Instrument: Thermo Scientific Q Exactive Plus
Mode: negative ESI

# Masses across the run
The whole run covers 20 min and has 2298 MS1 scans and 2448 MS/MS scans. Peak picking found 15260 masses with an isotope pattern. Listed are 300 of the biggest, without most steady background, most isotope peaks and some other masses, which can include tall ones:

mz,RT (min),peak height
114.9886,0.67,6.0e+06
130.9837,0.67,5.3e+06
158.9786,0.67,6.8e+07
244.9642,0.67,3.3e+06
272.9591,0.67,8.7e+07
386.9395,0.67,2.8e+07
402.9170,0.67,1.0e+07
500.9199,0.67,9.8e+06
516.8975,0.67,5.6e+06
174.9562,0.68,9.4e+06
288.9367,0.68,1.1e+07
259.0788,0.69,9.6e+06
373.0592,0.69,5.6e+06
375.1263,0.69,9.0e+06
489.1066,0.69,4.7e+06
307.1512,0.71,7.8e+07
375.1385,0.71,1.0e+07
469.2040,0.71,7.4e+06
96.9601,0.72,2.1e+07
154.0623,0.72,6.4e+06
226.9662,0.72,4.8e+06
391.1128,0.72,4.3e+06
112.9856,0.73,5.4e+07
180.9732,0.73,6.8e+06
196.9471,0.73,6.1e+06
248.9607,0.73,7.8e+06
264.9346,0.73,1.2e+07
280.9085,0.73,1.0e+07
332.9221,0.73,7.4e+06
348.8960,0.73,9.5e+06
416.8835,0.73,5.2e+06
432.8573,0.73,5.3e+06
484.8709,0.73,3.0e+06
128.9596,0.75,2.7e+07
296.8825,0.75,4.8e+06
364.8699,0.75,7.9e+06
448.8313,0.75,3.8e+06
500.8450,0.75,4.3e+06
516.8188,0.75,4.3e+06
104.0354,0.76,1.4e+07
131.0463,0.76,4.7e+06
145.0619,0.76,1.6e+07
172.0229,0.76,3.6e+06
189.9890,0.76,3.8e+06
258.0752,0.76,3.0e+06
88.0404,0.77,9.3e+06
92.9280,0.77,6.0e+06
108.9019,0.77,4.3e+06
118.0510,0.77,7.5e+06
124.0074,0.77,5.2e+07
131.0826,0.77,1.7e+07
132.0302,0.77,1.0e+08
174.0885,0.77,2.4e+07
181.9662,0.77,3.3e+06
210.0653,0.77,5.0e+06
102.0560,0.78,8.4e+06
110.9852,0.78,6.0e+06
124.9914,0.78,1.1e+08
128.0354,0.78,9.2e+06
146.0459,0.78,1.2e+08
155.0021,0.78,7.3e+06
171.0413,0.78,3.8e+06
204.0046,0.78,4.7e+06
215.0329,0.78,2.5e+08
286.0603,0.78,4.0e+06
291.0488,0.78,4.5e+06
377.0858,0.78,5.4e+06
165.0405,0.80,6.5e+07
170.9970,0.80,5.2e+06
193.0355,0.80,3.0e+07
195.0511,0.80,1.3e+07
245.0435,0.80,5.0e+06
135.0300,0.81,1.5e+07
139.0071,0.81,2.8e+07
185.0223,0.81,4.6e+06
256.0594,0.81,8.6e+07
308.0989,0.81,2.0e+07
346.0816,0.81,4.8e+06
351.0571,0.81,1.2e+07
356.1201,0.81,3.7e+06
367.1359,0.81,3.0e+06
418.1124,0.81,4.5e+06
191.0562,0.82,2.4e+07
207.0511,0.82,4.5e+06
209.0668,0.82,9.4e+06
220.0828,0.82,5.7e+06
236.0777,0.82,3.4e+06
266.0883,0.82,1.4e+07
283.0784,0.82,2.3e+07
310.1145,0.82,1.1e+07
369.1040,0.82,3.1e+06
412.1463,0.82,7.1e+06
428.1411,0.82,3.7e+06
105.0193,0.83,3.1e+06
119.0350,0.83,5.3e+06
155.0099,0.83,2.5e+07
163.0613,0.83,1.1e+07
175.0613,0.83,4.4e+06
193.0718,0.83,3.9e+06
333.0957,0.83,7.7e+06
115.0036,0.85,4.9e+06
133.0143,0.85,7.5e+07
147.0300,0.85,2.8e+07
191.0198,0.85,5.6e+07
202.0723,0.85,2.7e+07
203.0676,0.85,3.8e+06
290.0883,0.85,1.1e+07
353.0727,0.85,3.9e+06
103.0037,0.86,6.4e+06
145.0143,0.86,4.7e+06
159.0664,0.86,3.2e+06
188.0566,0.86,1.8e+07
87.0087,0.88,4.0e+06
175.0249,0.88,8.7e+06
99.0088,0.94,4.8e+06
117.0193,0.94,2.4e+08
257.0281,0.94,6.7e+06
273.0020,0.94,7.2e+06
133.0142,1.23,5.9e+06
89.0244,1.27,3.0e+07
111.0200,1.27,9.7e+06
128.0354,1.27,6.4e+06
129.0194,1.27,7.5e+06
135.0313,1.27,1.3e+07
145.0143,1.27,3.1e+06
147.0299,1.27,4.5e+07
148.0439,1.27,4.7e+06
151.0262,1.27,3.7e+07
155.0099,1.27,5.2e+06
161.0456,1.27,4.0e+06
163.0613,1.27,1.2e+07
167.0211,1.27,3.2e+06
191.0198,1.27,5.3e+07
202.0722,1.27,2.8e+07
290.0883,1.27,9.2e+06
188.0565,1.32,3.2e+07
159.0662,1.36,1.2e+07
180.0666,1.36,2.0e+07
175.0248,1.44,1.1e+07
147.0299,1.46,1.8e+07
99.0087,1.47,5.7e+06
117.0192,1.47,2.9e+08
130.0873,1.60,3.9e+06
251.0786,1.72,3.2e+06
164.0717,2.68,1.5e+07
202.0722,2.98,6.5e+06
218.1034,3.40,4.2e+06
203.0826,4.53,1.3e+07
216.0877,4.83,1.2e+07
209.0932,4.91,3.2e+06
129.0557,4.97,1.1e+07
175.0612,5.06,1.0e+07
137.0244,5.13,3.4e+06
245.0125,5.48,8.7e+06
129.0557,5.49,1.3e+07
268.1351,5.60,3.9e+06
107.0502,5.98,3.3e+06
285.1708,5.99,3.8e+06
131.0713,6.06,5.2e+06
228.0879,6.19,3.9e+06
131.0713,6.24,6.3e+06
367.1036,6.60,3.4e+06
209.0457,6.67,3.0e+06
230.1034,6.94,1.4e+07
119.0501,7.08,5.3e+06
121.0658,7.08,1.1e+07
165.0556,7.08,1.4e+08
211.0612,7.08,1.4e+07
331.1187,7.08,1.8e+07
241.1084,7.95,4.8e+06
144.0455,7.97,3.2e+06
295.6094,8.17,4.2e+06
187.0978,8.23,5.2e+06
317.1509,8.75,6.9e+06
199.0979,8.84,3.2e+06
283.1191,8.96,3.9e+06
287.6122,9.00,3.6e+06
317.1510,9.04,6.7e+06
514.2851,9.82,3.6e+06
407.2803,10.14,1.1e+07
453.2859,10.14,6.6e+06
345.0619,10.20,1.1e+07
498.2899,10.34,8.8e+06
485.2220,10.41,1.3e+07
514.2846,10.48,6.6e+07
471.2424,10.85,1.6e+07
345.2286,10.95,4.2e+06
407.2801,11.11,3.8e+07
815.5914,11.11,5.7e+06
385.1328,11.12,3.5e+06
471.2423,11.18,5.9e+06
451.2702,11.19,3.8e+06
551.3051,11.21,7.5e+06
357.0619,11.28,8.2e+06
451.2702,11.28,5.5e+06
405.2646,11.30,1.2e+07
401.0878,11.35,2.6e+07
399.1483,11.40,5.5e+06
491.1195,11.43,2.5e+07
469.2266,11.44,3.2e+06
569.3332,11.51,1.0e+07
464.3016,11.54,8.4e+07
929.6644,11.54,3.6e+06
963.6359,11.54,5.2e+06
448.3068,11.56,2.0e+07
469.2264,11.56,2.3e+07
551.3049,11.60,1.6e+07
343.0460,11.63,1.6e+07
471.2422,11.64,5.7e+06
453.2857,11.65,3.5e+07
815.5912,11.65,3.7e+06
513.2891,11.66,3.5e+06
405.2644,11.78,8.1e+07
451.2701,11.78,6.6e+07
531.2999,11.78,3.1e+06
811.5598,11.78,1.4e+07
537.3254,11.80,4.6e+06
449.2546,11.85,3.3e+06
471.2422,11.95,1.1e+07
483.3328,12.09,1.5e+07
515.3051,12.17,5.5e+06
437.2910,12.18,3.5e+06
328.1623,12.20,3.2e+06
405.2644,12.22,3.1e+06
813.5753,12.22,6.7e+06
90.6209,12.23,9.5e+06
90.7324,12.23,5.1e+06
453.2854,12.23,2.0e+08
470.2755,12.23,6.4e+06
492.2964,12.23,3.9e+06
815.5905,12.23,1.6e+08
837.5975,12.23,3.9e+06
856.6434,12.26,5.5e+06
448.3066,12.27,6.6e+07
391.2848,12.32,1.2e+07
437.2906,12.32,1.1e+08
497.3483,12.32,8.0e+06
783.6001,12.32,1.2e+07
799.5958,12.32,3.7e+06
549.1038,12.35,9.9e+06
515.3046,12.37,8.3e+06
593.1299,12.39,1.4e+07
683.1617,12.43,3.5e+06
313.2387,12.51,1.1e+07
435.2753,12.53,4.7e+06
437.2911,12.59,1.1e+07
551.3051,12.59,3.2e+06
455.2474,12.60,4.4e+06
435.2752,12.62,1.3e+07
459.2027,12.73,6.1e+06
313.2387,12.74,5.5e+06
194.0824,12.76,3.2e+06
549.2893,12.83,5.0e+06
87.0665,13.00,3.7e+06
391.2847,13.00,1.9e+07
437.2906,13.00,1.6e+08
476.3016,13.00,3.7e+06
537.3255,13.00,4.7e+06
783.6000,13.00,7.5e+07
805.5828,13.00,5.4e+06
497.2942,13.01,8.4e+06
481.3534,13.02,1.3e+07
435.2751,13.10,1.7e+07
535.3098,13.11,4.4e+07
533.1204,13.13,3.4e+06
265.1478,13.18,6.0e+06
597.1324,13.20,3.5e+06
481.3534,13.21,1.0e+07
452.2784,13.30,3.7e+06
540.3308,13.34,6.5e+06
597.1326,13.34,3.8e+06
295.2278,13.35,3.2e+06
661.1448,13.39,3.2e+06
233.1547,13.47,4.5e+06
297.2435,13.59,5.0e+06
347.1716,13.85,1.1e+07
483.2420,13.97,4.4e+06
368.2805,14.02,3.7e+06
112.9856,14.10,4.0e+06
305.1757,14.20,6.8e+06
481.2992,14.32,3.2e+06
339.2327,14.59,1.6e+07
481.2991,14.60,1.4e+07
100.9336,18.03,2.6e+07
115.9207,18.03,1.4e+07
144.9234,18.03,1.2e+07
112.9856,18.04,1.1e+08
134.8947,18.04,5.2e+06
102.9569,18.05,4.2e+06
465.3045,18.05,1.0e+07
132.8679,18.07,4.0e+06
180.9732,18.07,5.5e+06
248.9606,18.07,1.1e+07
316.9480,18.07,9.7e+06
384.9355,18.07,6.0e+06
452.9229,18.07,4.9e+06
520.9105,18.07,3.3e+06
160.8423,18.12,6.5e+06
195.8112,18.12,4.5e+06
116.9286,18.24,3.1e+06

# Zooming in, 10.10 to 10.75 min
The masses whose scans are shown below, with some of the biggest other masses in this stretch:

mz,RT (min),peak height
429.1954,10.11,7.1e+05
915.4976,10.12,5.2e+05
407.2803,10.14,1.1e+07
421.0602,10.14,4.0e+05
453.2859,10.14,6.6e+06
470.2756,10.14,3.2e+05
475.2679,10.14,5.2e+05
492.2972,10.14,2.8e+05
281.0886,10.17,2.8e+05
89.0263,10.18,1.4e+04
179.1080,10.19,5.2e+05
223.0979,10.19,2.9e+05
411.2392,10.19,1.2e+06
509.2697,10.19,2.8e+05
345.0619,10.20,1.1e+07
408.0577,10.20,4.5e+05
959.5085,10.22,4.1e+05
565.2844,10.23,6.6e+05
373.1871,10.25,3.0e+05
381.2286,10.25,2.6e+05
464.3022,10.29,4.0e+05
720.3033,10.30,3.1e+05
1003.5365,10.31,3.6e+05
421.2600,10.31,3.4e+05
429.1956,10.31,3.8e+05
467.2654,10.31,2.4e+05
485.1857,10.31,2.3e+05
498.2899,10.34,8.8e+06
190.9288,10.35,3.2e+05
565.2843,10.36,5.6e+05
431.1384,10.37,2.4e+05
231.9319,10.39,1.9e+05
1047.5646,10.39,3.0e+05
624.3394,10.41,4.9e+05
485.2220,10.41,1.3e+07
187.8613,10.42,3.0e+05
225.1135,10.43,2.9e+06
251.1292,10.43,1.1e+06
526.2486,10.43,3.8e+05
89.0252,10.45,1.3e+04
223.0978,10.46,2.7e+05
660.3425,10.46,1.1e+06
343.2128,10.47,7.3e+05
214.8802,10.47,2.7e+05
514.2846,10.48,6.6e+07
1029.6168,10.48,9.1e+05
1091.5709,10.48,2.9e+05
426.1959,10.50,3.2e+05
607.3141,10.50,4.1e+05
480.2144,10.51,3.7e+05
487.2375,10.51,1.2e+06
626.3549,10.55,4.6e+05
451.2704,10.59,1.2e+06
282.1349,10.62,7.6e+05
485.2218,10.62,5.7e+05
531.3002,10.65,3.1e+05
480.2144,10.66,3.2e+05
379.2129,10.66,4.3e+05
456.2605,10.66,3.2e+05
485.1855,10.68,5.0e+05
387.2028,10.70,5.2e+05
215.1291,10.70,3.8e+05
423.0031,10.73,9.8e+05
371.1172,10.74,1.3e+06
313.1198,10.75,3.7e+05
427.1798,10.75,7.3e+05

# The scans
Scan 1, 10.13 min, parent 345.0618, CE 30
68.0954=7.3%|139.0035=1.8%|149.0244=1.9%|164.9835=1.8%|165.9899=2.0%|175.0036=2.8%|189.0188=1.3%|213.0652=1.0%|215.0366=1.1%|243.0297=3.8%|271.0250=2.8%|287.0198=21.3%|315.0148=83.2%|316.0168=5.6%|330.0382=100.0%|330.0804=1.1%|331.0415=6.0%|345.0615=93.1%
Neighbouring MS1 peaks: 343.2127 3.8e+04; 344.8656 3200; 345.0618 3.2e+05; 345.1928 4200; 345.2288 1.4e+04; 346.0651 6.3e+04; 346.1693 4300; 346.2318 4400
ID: Tentatively Axillarin, COc1c(O)cc2oc(-c3ccc(O)c(O)c3)c(OC)c(=O)c2c1O or a related isomer (C17H14O8, [M-H]-). Confidence 0.67. Class: Flavonoids.
Peak formulas, by exact mass: 330.0382 = C16H10O8-• | 345.0615 = C17H13O8- precursor

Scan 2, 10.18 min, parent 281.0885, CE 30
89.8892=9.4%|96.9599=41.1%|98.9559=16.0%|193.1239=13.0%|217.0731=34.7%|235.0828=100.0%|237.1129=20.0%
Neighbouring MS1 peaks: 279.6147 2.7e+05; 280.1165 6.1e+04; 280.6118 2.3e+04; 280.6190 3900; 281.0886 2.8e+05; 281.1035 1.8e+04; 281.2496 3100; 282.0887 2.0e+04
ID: Tentative composition C10H17O9-. A better scan would help confirm this.

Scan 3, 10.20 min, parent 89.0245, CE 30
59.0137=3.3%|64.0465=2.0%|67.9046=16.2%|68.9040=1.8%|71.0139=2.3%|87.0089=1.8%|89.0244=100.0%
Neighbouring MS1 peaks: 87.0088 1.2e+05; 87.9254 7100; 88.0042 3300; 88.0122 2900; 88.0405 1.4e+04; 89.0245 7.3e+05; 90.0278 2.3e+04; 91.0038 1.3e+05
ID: Likely formula C3H6O3 ([M-H]-, ion C3H5O3-).

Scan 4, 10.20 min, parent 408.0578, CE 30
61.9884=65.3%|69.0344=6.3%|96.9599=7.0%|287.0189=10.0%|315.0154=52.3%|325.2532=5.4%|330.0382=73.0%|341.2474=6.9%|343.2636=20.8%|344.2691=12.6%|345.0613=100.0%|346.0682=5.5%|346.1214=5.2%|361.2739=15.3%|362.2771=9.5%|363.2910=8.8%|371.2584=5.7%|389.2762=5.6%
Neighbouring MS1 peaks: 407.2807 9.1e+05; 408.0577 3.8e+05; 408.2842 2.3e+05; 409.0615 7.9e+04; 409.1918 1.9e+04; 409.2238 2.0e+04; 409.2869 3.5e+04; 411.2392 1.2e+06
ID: Appears at about the same time as scan 1, and the two masses fit one molecule, C17H14O8, as [M-H]- there and [M+NO3]- here. From this scan alone: Formula candidates: C17H14NO11-, score 0.86. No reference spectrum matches.

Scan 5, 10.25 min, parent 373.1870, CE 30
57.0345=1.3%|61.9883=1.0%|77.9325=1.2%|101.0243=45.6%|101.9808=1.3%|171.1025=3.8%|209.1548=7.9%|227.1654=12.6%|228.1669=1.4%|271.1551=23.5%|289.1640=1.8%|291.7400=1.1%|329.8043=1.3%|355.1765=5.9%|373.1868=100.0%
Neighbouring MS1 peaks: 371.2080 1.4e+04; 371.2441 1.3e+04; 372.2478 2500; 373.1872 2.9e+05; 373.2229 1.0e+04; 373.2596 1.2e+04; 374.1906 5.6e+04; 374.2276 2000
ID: Composition C18H29O8-; not identified further. Confidence 1.00.
Peak formulas, by exact mass: 101.0243 = C4H5O3- | 171.1025 = C9H15O3- | 209.1548 = C13H21O2- | 227.1654 = C13H23O3- | 271.1551 = C14H23O5- | 355.1765 = C18H27O7- loss of H2O | 373.1868 = C18H29O8- precursor

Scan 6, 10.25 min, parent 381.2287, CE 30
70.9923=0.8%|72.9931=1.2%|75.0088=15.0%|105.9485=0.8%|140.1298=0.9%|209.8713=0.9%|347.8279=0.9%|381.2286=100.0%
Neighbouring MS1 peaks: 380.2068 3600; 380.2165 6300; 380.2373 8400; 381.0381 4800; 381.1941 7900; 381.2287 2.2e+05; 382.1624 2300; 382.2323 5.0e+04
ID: Tentative composition C21H33O6-. Confidence 0.85.
Peak formulas, by exact mass: 72.9931 = C2HO3- | 75.0088 = C2H3O3- | 381.2286 = C21H33O6- precursor
Ranked candidates for C21H34O6 [M-H]-: COCCCCCCC=C(O)C1C(O)CC2CC(CCOCC(=O)O)=CC21 (0.14) | COCCCCCCCC(=O)C1C(O)CC2CC(CCOCC(=O)O)=CC21 (0.04) | CC12CCC(O)CC1CCC1C2C(O)CC2(C)C1CCC2(O)C(O)C(=O)O (0.04) | none of these (0.78)

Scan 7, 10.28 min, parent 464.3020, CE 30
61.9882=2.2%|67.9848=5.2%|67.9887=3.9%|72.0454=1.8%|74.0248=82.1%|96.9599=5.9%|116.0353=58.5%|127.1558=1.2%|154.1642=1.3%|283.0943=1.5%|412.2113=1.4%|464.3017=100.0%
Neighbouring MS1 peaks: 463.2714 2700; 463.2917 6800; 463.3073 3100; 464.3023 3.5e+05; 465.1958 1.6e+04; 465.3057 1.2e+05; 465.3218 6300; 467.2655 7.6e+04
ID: Likely formula C26H43NO6 ([M-H]-, ion C26H42NO6-). Confidence 0.99. Class: Steroids and steroid derivatives.
Peak formulas, by exact mass: 74.0248 = C2H4NO2- | 116.0353 = C4H6NO3- | 464.3017 = C26H42NO6- precursor
Ranked candidates for C26H43NO6 [M-H]-: CC(C(O)CC(=O)NCC(=O)O)C1CCC2C3C(O)CC4CC(O)CCC4(C)C3CCC12C (in silico) (0.11) | none of these (0.89)

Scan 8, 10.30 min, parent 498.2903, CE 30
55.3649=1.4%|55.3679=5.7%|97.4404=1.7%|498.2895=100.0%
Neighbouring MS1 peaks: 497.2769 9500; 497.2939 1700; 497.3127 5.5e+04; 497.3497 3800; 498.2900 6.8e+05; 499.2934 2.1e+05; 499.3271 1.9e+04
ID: Tentative composition C26H44NO6S-. A better scan would help confirm this.

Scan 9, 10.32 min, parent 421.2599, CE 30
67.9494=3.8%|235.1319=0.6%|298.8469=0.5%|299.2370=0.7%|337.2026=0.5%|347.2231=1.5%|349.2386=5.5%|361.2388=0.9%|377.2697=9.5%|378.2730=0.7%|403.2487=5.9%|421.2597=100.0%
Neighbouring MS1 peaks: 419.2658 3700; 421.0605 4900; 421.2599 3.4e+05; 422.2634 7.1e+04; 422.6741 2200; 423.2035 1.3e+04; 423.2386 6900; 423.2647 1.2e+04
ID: Composition C24H37O6-; not identified further. Confidence 1.00.
Peak formulas, by exact mass: 299.2370 = C21H31O- | 337.2026 = C19H29O5- loss of C5H8O | 347.2231 = C21H31O4- loss of C3H6O2 | 349.2386 = C21H33O4- loss of C3H4O2 | 361.2388 = C22H33O4- loss of C2H4O2 | 377.2697 = C23H37O4- loss of CO2 | 403.2487 = C24H35O5- loss of H2O | 421.2597 = C24H37O6- precursor

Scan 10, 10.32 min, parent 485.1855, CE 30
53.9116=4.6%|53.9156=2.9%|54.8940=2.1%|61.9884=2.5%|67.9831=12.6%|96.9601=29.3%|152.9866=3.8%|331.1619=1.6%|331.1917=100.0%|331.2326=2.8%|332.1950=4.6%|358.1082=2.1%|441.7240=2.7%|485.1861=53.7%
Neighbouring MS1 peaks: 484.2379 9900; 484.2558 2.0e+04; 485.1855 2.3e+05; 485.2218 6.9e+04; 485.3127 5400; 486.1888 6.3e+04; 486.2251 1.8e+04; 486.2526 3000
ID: Tentative composition C23H33O9S-. Confidence 0.57.
Peak formulas, by exact mass: 96.9601 = HO4S- | 331.1917 = C20H27O4- | 485.1861 = C23H33O9S- precursor

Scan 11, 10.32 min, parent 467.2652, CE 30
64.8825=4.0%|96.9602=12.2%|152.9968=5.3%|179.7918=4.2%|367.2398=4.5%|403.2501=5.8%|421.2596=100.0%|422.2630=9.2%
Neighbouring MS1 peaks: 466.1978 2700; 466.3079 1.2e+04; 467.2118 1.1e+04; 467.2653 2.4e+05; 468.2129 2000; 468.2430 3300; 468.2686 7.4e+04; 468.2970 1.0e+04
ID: Tentative composition C25H39O8-. A better scan would help confirm this. Confidence 0.86.
Peak formulas, by exact mass: 421.2596 = C24H37O6- loss of CH2O2

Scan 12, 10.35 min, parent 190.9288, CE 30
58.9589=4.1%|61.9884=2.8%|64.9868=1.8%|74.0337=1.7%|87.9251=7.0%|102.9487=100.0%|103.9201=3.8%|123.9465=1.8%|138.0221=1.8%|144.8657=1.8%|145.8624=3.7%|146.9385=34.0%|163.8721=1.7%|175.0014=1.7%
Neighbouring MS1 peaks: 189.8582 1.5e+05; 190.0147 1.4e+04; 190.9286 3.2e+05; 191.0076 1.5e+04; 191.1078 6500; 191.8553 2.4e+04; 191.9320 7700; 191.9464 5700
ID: Likely inorganic or metal-containing ion. Confidence 0.80.

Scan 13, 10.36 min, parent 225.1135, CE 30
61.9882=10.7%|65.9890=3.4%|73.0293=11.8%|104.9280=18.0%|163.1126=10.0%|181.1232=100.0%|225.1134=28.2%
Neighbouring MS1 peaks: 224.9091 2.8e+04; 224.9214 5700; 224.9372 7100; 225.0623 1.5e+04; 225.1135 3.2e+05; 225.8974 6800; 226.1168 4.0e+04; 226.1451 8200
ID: Composition C12H17O4-; not identified further. Confidence 1.00.
Peak formulas, by exact mass: 73.0293 = C3H5O2- | 163.1126 = C11H15O- loss of CH2O3 | 181.1232 = C11H17O2- loss of CO2 | 225.1134 = C12H17O4- precursor

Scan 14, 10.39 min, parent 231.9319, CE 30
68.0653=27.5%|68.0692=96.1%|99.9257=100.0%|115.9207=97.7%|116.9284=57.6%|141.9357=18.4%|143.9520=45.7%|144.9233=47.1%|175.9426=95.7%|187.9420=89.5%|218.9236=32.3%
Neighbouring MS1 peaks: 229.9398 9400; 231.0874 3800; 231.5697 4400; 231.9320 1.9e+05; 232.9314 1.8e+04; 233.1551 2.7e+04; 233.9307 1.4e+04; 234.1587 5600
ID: Likely inorganic or metal-containing ion. Confidence 0.80.

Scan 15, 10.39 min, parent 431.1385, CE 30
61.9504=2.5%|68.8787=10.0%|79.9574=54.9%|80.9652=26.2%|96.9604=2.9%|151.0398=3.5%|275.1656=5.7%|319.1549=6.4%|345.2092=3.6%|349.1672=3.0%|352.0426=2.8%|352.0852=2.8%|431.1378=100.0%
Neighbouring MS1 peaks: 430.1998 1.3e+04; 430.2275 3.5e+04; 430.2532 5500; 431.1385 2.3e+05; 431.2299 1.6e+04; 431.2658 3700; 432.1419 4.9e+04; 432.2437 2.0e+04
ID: Tentative composition C19H27O9S-. Confidence 0.51.
Peak formulas, by exact mass: 80.9652 = HO3S- | 96.9604 = HO4S- | 151.0398 = C8H7O3- | 275.1656 = C17H23O3- | 319.1549 = C18H23O5- | 431.1378 = C19H27O9S- precursor

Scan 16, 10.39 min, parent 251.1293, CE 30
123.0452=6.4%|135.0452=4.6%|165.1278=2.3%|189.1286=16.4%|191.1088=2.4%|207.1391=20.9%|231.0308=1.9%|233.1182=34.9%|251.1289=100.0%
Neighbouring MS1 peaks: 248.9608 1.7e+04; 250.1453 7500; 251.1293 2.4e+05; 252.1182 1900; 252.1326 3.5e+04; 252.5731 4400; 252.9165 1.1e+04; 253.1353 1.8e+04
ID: Likely formula C14H20O4 ([M-H]-, ion C14H19O4-). Confidence 0.99.
Peak formulas, by exact mass: 123.0452 = C7H7O2- | 135.0452 = C8H7O2- | 165.1278 = C11H17O- loss of C3H2O3 | 189.1286 = C13H17O- loss of CH2O3 | 207.1391 = C13H19O2- loss of CO2 | 233.1182 = C14H17O3- loss of H2O | 251.1289 = C14H19O4- precursor
Ranked candidates for C14H20O4 [M-H]-: O=C(O)CCCCCCCc1cc(O)cc(O)c1 (in silico) (0.13) | none of these (0.87)

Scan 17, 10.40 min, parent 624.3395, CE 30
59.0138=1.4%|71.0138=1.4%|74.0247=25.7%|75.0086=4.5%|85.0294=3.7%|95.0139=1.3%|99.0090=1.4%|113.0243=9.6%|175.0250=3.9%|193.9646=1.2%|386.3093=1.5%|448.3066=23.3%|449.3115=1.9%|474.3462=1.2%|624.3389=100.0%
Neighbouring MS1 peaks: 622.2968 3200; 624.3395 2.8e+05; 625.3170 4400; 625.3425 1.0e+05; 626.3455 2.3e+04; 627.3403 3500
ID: Likely formula C32H51NO11 ([M-H]-, ion C32H50NO11-). Confidence 0.99. Class: Steroids and steroid derivatives.
Peak formulas, by exact mass: 59.0138 = C2H3O2- | 71.0138 = C3H3O2- | 74.0247 = C2H4NO2- | 75.0086 = C2H3O3- | 85.0294 = C4H5O2- | 95.0139 = C5H3O2- | 99.0090 = C4H3O3- | 113.0243 = C5H5O3- | 175.0250 = C6H7O6- | 448.3066 = C26H42NO5- | 624.3389 = C32H50NO11- precursor
Ranked candidates for C32H51NO11 [M-H]-: Glycochenodeoxycholic acid 3-glucuronide, CC(CCC(=O)NCC(=O)O)C1CCC2C3C(O)CC4CC(OC5OC(C(=O)O)C(O)C(O)C5O)CCC4(C)C3CCC12C (0.18) | CC(CCC(=O)NCC(=O)O)C1CCC2C3CCC4CC(OC5OC(C(=O)O)C(O)C(O)C5O)CCC4(C)C3CC(O)C12C (in silico) (0.04) | none of these (0.78)

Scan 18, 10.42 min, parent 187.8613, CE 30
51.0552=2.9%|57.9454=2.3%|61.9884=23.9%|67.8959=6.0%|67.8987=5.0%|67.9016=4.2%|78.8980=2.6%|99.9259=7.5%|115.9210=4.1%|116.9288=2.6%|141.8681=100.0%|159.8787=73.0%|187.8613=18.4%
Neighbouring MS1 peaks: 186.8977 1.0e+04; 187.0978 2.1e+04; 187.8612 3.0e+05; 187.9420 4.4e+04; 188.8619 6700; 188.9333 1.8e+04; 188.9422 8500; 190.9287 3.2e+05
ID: Likely inorganic or metal-containing ion. Confidence 0.80.

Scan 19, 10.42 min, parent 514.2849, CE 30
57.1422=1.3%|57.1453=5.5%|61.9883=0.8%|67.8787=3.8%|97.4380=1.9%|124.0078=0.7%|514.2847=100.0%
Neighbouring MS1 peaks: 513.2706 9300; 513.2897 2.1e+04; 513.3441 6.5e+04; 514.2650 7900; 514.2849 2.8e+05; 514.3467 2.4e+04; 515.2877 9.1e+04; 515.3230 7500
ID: Tentative composition C26H44NO7S-. A better scan would help confirm this.

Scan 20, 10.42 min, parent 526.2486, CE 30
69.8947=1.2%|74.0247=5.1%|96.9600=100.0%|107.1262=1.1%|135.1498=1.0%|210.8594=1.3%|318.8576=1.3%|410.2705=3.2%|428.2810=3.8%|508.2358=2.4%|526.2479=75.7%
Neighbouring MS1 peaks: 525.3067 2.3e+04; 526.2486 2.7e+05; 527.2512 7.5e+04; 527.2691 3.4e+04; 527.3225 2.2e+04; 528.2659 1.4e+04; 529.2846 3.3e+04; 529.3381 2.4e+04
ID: Likely formula C26H41NO8S ([M-H]-, ion C26H40NO8S-). Confidence 0.98. Class: Steroids and steroid derivatives.
Peak formulas, by exact mass: 74.0247 = C2H4NO2- | 96.9600 = HO4S- | 526.2479 = C26H40NO8S- precursor
Ranked candidates for C26H41NO8S [M-H]-: CC(CCC(=O)NCC(=O)O)C1CCC2C3C(O)C=C4CC(OS(=O)(=O)O)CCC4(C)C3CCC12C (0.24) | none of these (0.76)

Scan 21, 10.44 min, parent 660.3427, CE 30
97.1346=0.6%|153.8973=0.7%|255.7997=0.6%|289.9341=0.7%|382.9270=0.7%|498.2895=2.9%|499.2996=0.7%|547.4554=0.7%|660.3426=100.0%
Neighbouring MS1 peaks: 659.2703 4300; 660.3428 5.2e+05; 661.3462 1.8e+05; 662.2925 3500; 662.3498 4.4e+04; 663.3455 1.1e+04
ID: Tentative composition C32H54NO11S-.

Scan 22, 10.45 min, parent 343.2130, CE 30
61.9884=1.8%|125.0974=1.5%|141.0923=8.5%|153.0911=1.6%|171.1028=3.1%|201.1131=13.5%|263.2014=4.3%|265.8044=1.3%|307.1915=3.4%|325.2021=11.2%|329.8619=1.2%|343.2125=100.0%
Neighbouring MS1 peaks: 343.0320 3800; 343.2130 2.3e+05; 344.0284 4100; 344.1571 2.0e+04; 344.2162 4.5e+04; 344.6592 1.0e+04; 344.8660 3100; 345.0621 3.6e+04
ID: Composition C18H31O6-; not identified further. Confidence 1.00. Class: Fatty Acyls.
Peak formulas, by exact mass: 125.0974 = C8H13O- | 141.0923 = C8H13O2- | 153.0911 = C9H13O2- | 171.1028 = C9H15O3- | 201.1131 = C10H17O4- | 263.2014 = C17H27O2- loss of CH4O4 | 307.1915 = C18H27O4- loss of 2 H2O | 325.2021 = C18H29O5- loss of H2O | 343.2125 = C18H31O6- precursor

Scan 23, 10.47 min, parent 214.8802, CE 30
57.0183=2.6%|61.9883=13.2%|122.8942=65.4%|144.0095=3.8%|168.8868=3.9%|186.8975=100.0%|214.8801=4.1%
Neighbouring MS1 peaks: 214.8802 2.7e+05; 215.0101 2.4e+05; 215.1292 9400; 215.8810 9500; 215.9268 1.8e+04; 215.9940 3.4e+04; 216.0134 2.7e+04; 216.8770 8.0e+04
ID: Likely inorganic or metal-containing ion. Confidence 0.80.

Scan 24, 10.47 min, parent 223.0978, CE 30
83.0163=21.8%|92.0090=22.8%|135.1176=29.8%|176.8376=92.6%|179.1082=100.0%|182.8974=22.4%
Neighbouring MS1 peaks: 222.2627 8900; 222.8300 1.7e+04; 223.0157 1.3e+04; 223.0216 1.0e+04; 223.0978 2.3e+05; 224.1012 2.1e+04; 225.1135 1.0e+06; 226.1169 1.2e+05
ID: [M-H]- of C12H16O4; best candidate, uncertain: Olivetolcarboxylic acid, CCCCCc1cc(O)cc(O)c1C(=O)O. Much of the strong signal is not assigned to this ion.

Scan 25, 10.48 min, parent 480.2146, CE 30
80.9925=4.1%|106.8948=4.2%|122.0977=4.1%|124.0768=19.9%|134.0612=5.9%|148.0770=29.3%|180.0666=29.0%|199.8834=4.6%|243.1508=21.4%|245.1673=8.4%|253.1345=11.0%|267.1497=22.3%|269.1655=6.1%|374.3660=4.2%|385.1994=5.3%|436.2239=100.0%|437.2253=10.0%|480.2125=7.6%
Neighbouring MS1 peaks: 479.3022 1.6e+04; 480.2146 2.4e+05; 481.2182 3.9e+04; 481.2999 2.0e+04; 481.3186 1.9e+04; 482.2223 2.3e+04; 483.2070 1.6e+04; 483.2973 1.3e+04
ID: Likely formula C26H31N3O6 ([M-H]-, ion C26H30N3O6-). Confidence 0.97. Class: Tetrapyrroles and derivatives.
Peak formulas, by exact mass: 122.0977 = C8H12N- | 124.0768 = C7H10NO- | 134.0612 = C8H8NO- | 148.0770 = C9H10NO- | 180.0666 = C9H10NO3- | 243.1508 = C15H19N2O- | 253.1345 = C16H17N2O- | 267.1497 = C17H19N2O- | 269.1655 = C17H21N2O- | 436.2239 = C25H30N3O4- loss of CO2 | 480.2125 = C26H30N3O6- precursor

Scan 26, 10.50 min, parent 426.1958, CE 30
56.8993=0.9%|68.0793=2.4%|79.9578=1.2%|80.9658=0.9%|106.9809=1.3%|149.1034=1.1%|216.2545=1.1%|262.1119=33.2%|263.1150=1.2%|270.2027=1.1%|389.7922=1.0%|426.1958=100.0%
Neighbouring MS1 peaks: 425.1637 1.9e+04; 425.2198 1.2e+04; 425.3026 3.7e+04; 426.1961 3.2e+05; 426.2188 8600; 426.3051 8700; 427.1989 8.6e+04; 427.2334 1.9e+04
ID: Tentative composition C21H32NO6S-. Confidence 0.54.
Peak formulas, by exact mass: 262.1119 = C11H20NO4S- | 426.1958 = C21H32NO6S- precursor

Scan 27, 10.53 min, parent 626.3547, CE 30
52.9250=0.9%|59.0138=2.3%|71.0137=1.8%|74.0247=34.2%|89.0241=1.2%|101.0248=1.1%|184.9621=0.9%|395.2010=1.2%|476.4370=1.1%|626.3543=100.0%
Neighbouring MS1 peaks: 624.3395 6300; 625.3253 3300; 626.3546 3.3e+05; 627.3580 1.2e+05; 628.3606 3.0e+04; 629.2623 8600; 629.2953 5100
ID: Composition C32H52NO11-; not identified further. Confidence 0.99. Class: Steroids and steroid derivatives.
Peak formulas, by exact mass: 59.0138 = C2H3O2- | 71.0137 = C3H3O2- | 74.0247 = C2H4NO2- | 626.3543 = C32H52NO11- precursor

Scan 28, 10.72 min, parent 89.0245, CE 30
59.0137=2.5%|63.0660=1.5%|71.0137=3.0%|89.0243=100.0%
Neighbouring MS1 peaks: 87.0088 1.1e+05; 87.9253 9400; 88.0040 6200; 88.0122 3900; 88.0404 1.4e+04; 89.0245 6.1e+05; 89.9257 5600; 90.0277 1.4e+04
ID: Likely formula C3H6O3 ([M-H]-, ion C3H5O3-). Confidence 0.91.
Peak formulas, by exact mass: 59.0137 = C2H3O2- loss of CH2O | 71.0137 = C3H3O2- loss of H2O | 89.0243 = C3H5O3- precursor
Ranked candidates for C3H6O3 [M-H]-: Glyceraldehyde, O=CC(O)CO (0.18) | 2-(hydroxymethyl)oxiran-2-ol, OCC1(O)CO1 (0.14) | 3-(hydroxymethyl)oxiran-2-ol, OCC1OC1O (0.13) | none of these (0.55)

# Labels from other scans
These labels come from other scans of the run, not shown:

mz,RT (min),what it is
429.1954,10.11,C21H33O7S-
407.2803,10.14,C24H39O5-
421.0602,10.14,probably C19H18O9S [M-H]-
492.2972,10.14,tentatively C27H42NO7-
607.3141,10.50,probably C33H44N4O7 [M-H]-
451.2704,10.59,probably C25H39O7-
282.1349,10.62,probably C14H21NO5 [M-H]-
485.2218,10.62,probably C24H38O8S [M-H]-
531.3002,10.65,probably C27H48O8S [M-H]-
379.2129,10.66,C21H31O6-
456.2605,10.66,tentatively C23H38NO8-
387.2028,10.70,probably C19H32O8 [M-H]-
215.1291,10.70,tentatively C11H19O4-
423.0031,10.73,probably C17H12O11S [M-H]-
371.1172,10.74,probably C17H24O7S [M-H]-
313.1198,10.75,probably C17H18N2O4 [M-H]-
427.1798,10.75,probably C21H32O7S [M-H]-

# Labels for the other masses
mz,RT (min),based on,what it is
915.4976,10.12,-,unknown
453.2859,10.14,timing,probably [M+HCOO]- of the molecule that gives 407.2803 (C24H40O5)
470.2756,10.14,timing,probably [M+NO3]- of the molecule that gives 407.2803 (C24H40O5)
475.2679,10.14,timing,probably [M-H+HCOONa]- of the molecule that gives 407.2803 (C24H40O5)
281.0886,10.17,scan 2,tentatively C10H17O9-
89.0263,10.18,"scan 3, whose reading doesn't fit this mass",unknown
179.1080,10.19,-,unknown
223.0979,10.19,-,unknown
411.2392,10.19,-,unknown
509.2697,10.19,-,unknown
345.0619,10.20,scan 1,"tentatively Axillarin or an isomer, C17H14O8 [M-H]-"
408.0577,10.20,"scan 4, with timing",probably [M+NO3]- of the molecule that gives 345.0619 (tentatively Axillarin or an isomer)
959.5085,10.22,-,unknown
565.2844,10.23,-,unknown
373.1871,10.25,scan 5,C18H29O8-
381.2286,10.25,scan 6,tentatively C21H33O6-
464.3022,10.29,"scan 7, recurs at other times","probably C26H43NO6 [M-H]- (perhaps background, or a peak's tail)"
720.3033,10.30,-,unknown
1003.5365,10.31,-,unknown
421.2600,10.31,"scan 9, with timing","C24H37O6-, probably an in-source fragment of the molecule that gives 467.2654 (tentatively C25H39O8-)"
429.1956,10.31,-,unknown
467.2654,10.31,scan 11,tentatively C25H39O8-
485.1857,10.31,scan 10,tentatively C23H33O9S-
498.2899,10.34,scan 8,tentatively C26H44NO6S-
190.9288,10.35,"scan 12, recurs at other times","probably an inorganic or metal-containing ion (perhaps background, or a peak's tail)"
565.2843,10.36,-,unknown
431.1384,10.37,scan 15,tentatively C19H27O9S-
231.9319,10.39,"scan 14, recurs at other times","probably an inorganic or metal-containing ion (perhaps background, or a peak's tail)"
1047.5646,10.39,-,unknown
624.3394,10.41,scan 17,probably C32H51NO11 [M-H]-
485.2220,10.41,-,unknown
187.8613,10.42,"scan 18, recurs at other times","probably an inorganic or metal-containing ion (perhaps background, or a peak's tail)"
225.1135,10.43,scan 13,C12H17O4-
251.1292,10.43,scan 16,probably C14H20O4 [M-H]-
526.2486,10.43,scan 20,probably C26H41NO8S [M-H]-
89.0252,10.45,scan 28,probably C3H6O3 [M-H]-
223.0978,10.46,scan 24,"tentatively Olivetolcarboxylic acid, C12H16O4 [M-H]- (the spectrum may be mixed)"
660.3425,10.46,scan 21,tentatively C32H54NO11S-
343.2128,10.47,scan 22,C18H31O6-
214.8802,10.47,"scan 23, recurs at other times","probably an inorganic or metal-containing ion (perhaps background, or a peak's tail)"
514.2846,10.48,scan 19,tentatively C26H44NO7S-
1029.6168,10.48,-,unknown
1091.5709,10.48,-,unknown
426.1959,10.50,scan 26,tentatively C21H32NO6S-
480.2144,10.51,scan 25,probably C26H31N3O6 [M-H]-
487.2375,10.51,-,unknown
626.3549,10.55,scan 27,C32H52NO11-
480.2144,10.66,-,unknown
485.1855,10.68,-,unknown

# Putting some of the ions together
- At 10.14 min, 4 masses probably come from one molecule, C24H40O5: 407.2803 [M-H]-, 453.2859 [M+HCOO]-, 470.2756 [M+NO3]- and 475.2679 [M-H+HCOONa]-.
- At 10.20 min, 2 masses probably come from one molecule, tentatively Axillarin or an isomer (C17H14O8): 345.0619 [M-H]- and 408.0577 [M+NO3]-.